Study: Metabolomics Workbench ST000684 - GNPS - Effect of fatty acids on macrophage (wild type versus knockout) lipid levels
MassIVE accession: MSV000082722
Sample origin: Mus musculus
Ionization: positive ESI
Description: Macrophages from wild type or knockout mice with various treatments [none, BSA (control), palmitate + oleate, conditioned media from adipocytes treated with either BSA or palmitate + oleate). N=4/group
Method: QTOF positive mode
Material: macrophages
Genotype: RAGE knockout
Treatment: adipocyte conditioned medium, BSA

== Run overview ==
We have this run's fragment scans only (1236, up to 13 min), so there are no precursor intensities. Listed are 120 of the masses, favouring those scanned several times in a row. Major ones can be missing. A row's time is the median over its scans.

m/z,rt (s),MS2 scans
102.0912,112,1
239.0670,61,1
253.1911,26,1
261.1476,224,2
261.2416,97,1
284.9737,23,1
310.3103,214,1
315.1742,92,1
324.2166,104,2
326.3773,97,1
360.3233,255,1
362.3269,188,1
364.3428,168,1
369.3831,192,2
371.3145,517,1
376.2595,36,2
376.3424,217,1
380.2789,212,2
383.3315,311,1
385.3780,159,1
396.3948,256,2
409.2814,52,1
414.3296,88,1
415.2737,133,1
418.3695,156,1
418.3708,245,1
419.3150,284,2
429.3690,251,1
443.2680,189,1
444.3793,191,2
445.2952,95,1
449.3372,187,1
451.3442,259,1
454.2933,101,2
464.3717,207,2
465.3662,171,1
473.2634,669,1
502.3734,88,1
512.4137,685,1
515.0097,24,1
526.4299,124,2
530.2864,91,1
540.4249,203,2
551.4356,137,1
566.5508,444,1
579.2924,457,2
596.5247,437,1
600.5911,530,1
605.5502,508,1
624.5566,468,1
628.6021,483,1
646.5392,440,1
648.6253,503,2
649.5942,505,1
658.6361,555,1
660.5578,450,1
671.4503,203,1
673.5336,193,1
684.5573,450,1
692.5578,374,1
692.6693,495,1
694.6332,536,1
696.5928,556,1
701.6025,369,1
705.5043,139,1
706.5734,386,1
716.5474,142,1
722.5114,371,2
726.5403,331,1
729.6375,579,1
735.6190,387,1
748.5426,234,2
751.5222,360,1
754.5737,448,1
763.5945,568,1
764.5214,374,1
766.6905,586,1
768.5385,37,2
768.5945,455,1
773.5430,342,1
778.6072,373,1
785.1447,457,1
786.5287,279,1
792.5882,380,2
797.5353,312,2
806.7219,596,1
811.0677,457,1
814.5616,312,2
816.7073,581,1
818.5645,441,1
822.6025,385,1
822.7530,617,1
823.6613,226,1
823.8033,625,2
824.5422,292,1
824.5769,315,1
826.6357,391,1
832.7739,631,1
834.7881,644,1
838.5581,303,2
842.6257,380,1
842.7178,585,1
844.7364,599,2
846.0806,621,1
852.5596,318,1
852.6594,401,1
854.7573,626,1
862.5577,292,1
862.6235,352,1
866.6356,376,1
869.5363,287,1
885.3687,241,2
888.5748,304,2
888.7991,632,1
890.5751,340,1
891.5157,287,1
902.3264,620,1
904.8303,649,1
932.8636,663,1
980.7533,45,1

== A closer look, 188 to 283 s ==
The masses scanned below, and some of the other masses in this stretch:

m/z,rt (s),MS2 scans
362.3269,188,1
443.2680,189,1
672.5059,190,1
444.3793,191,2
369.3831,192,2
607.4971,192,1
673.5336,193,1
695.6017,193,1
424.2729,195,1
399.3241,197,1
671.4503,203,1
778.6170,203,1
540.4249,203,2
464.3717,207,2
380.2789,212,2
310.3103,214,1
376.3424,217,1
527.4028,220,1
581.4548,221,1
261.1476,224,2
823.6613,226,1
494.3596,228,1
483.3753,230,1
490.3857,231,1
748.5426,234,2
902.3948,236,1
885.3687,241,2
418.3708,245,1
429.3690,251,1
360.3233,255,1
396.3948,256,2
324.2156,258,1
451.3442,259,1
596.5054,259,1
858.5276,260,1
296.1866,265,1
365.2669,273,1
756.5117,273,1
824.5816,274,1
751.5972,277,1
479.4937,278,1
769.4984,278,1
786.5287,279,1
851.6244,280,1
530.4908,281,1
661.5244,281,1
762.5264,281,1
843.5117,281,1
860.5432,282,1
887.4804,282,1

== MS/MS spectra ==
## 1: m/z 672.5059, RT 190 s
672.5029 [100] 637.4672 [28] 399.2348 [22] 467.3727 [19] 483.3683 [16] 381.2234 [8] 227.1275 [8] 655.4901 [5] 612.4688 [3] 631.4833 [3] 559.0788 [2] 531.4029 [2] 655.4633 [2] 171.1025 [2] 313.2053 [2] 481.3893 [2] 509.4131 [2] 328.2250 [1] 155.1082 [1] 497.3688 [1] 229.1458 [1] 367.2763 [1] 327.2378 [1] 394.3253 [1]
Tentative composition C37H70NO9+.
Assigned peaks: 227.1275 = C12H19O4+; 328.2250 = C21H30NO2+; 399.2348 = C21H35O7+; 467.3727 = C28H51O5+; 481.3893 = C29H53O5+; 483.3683 = C28H51O6+; 637.4672 = C37H65O8+ (loss of H2O + NH3); 672.5029 = C37H70NO9+ precursor

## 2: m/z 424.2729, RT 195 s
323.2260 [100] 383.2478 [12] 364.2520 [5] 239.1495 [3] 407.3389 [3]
Tentative formulas, best first: C20H42NO6S+ 0.18.

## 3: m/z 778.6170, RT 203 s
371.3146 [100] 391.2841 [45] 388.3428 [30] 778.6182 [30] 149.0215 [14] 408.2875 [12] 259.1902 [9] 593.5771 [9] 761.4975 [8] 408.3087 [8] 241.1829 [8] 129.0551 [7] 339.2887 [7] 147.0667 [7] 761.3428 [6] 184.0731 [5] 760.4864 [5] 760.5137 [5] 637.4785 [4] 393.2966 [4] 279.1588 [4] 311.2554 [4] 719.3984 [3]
Tentative composition C46H84NO8+. This ion alone may not settle the call. Confidence 0.75.
Assigned peaks: 129.0551 = C6H9O3+; 259.1902 = C14H27O4+; 339.2887 = C21H39O3+; 371.3146 = C22H43O4+; 388.3428 = C22H46NO4+; 391.2841 = C24H39O4+; 393.2966 = C24H41O4+; 408.2875 = C27H38NO2+; 408.3087 = C24H42NO4+; 778.6182 = C46H84NO8+ precursor

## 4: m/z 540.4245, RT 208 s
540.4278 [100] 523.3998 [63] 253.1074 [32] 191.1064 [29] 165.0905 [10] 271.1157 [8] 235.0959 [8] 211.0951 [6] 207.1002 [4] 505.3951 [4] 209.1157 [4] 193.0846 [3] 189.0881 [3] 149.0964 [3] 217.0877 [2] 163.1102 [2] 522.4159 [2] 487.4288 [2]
Tentative composition C31H58NO6+. Confidence 0.69.
Assigned peaks: 149.0964 = C10H13O+; 165.0905 = C10H13O2+; 191.1064 = C12H15O2+; 193.0846 = C11H13O3+; 207.1002 = C12H15O3+; 209.1157 = C12H17O3+; 211.0951 = C11H15O4+; 235.0959 = C13H15O4+; 253.1074 = C13H17O5+; 271.1157 = C13H19O6+; 523.3998 = C31H55O6+ (loss of NH3); 540.4278 = C31H58NO6+ precursor

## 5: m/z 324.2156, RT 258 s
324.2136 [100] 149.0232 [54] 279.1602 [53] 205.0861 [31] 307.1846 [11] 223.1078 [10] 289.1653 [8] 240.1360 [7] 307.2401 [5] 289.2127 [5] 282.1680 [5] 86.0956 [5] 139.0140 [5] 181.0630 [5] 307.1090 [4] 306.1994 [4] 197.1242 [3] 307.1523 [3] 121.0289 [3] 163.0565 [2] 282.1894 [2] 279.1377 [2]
Composition C18H30NO4+; not identified further. Confidence 0.91.
Assigned peaks: 86.0956 = C5H12N+; 121.0289 = C7H5O2+; 149.0232 = C8H5O3+; 240.1360 = C13H20O4+•; 279.1602 = C16H23O4+ (loss of C2H7N); 282.1680 = C15H24NO4+ (loss of C3H6); 324.2136 = C18H30NO4+ precursor

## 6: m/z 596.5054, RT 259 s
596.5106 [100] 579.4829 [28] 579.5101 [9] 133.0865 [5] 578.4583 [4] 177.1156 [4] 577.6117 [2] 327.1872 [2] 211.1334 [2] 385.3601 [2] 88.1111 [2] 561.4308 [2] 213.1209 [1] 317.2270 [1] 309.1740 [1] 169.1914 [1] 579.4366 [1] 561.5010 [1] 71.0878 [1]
By mass alone: 133.0865 C6H13O3+, 88.1111 C5H14N+. Commonly read as 133.0865 (polyethylene glycol unit), though other structures fit.

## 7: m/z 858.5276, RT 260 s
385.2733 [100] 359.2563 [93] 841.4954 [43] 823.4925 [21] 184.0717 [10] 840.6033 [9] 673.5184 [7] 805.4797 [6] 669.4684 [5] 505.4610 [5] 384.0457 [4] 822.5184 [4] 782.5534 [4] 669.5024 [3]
Tentative composition C48H77NO10P+.
Assigned peaks: 184.0717 = C5H15NO4P+; 359.2563 = C23H35O3+; 385.2733 = C25H37O3+; 505.4610 = C33H61O3+; 805.4797 = C48H70O8P+ (loss of 2 H2O + NH3); 823.4925 = C48H72O9P+ (loss of H2O + NH3); 841.4954 = C48H74O10P+ (loss of NH3)

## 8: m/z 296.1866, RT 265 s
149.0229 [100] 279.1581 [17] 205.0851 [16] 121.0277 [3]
Likely Dibutyl phthalate, CCCCOC(=O)c1ccccc1C(=O)OCCCC or a close isomer (C16H22O4, [M+NH4]+). Confidence 0.90. Likely class: Benzene and substituted derivatives.
Ranked candidates for C16H22O4 [M+NH4]+: Dibutyl phthalate, CCCCOC(=O)c1ccccc1C(=O)OCCCC, p=0.45; Diisobutyl phthalate, CC(C)COC(=O)c1ccccc1C(=O)OCC(C)C, p=0.03; none of these, p=0.52
Assigned peaks: 149.0229 = C8H5O3+; 279.1581 = C16H23O4+ (loss of NH3)

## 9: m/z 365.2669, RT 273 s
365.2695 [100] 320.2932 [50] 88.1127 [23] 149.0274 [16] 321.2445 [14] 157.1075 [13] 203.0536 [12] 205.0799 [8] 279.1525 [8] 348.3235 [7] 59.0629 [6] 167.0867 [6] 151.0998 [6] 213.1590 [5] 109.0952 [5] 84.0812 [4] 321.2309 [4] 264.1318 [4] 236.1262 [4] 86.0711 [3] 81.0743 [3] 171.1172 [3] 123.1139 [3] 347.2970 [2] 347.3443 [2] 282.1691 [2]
By mass alone: 157.1075 C6H13N4O+, 88.1127 C5H14N+, 84.0812 C5H10N+.

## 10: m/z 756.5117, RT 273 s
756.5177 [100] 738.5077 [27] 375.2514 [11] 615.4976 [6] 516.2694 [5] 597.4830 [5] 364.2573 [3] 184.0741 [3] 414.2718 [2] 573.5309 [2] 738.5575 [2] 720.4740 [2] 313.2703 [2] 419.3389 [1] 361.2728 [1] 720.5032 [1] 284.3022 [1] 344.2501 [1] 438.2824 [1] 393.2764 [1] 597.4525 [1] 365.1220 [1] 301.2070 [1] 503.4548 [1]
Composition C41H75NO9P+; not identified further. Confidence 0.98. Likely class: Glycerophospholipids.
Assigned peaks: 361.2728 = C23H37O3+; 375.2514 = C23H35O4+; 516.2694 = C25H43NO8P+; 615.4976 = C39H67O5+; 738.5077 = C41H73NO8P+ (loss of H2O); 756.5177 = C41H75NO9P+ precursor

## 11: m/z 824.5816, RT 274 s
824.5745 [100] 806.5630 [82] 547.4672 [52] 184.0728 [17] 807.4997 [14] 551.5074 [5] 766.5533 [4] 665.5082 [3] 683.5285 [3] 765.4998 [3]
Probably PC 38:5;O, C46H82NO9P, as [M+H]+. Confidence 0.72.
Assigned peaks: 184.0728 = C5H15NO4P+; 806.5630 = C46H81NO8P+ (loss of H2O); 824.5745 = C46H83NO9P+ precursor

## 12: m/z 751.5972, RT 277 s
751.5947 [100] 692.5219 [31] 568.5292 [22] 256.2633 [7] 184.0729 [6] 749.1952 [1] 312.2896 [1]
A weak lead: SM 35:0;O4, C40H83N2O8P, [M+H]+. Confidence 0.57.
Assigned peaks: 184.0729 = C5H15NO4P+; 256.2633 = C16H34NO+; 568.5292 = C35H70NO4+; 692.5219 = C37H75NO8P+ (loss of C3H9N); 751.5947 = C40H84N2O8P+ precursor

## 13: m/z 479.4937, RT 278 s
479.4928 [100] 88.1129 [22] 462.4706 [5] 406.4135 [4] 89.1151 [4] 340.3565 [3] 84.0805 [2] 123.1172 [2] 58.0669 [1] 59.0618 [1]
C31H63N2O+; most likely C31H62N2O as [M+H]+. No structure assigned. Confidence 0.92. Likely class: Fatty Acyls.
Ranked candidates for C31H62N2O [M+H]+: CCCCCCCCCCCCCCCCCCCCCC(=O)NC1CC(C)(C)NC(C)(C)C1 (in silico), p=0.22; none of these, p=0.78
Assigned peaks: 84.0805 = C5H10N+; 88.1129 = C5H14N+; 123.1172 = C9H15+; 340.3565 = C22H46NO+; 479.4928 = C31H63N2O+ precursor

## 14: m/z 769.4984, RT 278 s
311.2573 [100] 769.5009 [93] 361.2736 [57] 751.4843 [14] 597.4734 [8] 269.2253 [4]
C42H74O10P+; most likely C42H73O10P as [M+H]+. No structure assigned. Confidence 0.98. Likely class: Glycerophospholipids.
Assigned peaks: 269.2253 = C20H29+; 311.2573 = C19H35O3+; 361.2736 = C23H37O3+; 597.4734 = C35H65O7+; 751.4843 = C42H72O9P+ (loss of H2O); 769.5009 = C42H74O10P+ precursor

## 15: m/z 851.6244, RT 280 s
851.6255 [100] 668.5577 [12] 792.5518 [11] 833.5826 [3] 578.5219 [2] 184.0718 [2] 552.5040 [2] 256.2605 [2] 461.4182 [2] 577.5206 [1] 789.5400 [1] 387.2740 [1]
A weak lead: SM 41:3;O4, C46H89N2O8P, [M+Na]+. Confidence 0.69.
Assigned peaks: 461.4182 = C27H57O5+; 792.5518 = C43H80NNaO8P+ (loss of C3H9N); 851.6255 = C46H89N2NaO8P+ precursor

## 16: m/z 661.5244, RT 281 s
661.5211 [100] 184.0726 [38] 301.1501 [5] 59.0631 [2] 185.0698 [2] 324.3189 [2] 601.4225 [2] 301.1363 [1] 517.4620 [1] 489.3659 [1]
Level 3: SM 31:1;O2 | C36H73N2O6P | [M+H]+.
Assigned peaks: 184.0726 = C5H15NO4P+; 185.0698 = C11H9N2O+; 301.1501 = C10H26N2O6P+; 661.5211 = C36H74N2O6P+ precursor

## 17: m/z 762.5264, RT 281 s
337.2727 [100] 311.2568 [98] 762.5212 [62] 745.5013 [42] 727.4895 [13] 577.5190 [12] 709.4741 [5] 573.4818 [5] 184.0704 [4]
Tentative composition C40H77NO10P+.
Assigned peaks: 311.2568 = C19H35O3+; 337.2727 = C21H37O3+; 577.5190 = C37H69O4+; 709.4741 = C40H70O8P+ (loss of 2 H2O + NH3); 727.4895 = C40H72O9P+ (loss of H2O + NH3); 745.5013 = C40H74O10P+ (loss of NH3); 762.5212 = C40H77NO10P+ precursor

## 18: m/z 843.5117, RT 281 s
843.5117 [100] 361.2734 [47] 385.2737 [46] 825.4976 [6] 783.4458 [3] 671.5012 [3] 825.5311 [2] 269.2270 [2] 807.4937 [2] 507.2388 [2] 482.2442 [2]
Tentative composition C48H76O10P+.
Assigned peaks: 269.2270 = C20H29+; 361.2734 = C23H37O3+; 385.2737 = C25H37O3+; 843.5117 = C48H76O10P+ precursor

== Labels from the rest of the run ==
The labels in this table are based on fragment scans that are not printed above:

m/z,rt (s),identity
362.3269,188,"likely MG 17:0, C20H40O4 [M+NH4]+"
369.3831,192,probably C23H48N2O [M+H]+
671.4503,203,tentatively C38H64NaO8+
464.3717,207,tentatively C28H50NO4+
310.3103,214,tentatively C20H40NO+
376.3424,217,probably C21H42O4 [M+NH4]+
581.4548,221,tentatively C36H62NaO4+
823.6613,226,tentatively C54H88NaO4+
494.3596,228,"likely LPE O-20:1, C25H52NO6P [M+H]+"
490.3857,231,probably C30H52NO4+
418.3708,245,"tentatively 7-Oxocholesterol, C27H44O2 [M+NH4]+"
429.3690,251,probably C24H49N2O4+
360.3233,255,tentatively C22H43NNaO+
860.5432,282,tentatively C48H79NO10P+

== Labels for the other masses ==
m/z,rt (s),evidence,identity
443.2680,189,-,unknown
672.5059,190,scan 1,tentatively C37H70NO9+
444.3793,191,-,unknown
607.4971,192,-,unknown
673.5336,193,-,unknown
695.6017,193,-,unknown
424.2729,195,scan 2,unknown
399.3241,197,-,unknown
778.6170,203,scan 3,tentatively C46H84NO8+
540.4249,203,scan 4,tentatively C31H58NO6+
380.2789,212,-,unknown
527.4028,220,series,"probably an ethoxylated polymer, in a series with steps of C2H4O"
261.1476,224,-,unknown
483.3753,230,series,"probably an ethoxylated polymer, in a series with steps of C2H4O"
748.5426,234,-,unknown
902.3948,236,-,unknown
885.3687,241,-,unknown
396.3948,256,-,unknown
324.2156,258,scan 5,C18H30NO4+
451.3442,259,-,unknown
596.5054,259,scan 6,unknown
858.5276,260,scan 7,tentatively C48H77NO10P+
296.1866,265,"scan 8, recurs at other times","likely Dibutyl phthalate or an isomer, C16H22O4 [M+NH4]+, usually a lab contaminant (perhaps background, or a peak's tail)"
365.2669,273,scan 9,unknown
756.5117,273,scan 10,C41H75NO9P+
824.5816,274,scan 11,"likely PC 38:5;O, C46H82NO9P [M+H]+"
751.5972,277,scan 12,"tentatively SM 35:0;O4, C40H83N2O8P [M+H]+"
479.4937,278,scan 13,probably C31H62N2O [M+H]+
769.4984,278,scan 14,probably C42H73O10P [M+H]+
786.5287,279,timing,probably [M+NH4]+ of the molecule that gives 769.4984 (C42H73O10P)
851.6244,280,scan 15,"tentatively SM 41:3;O4, C46H89N2O8P [M+Na]+"
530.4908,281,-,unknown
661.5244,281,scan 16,"SM 31:1;O2, C36H73N2O6P [M+H]+"
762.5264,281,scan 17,tentatively C40H77NO10P+
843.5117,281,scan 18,tentatively C48H76O10P+
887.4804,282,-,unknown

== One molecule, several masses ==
- At 278 s, 2 masses probably come from one molecule, C42H73O10P: 769.4984 [M+H]+ and 786.5287 [M+NH4]+.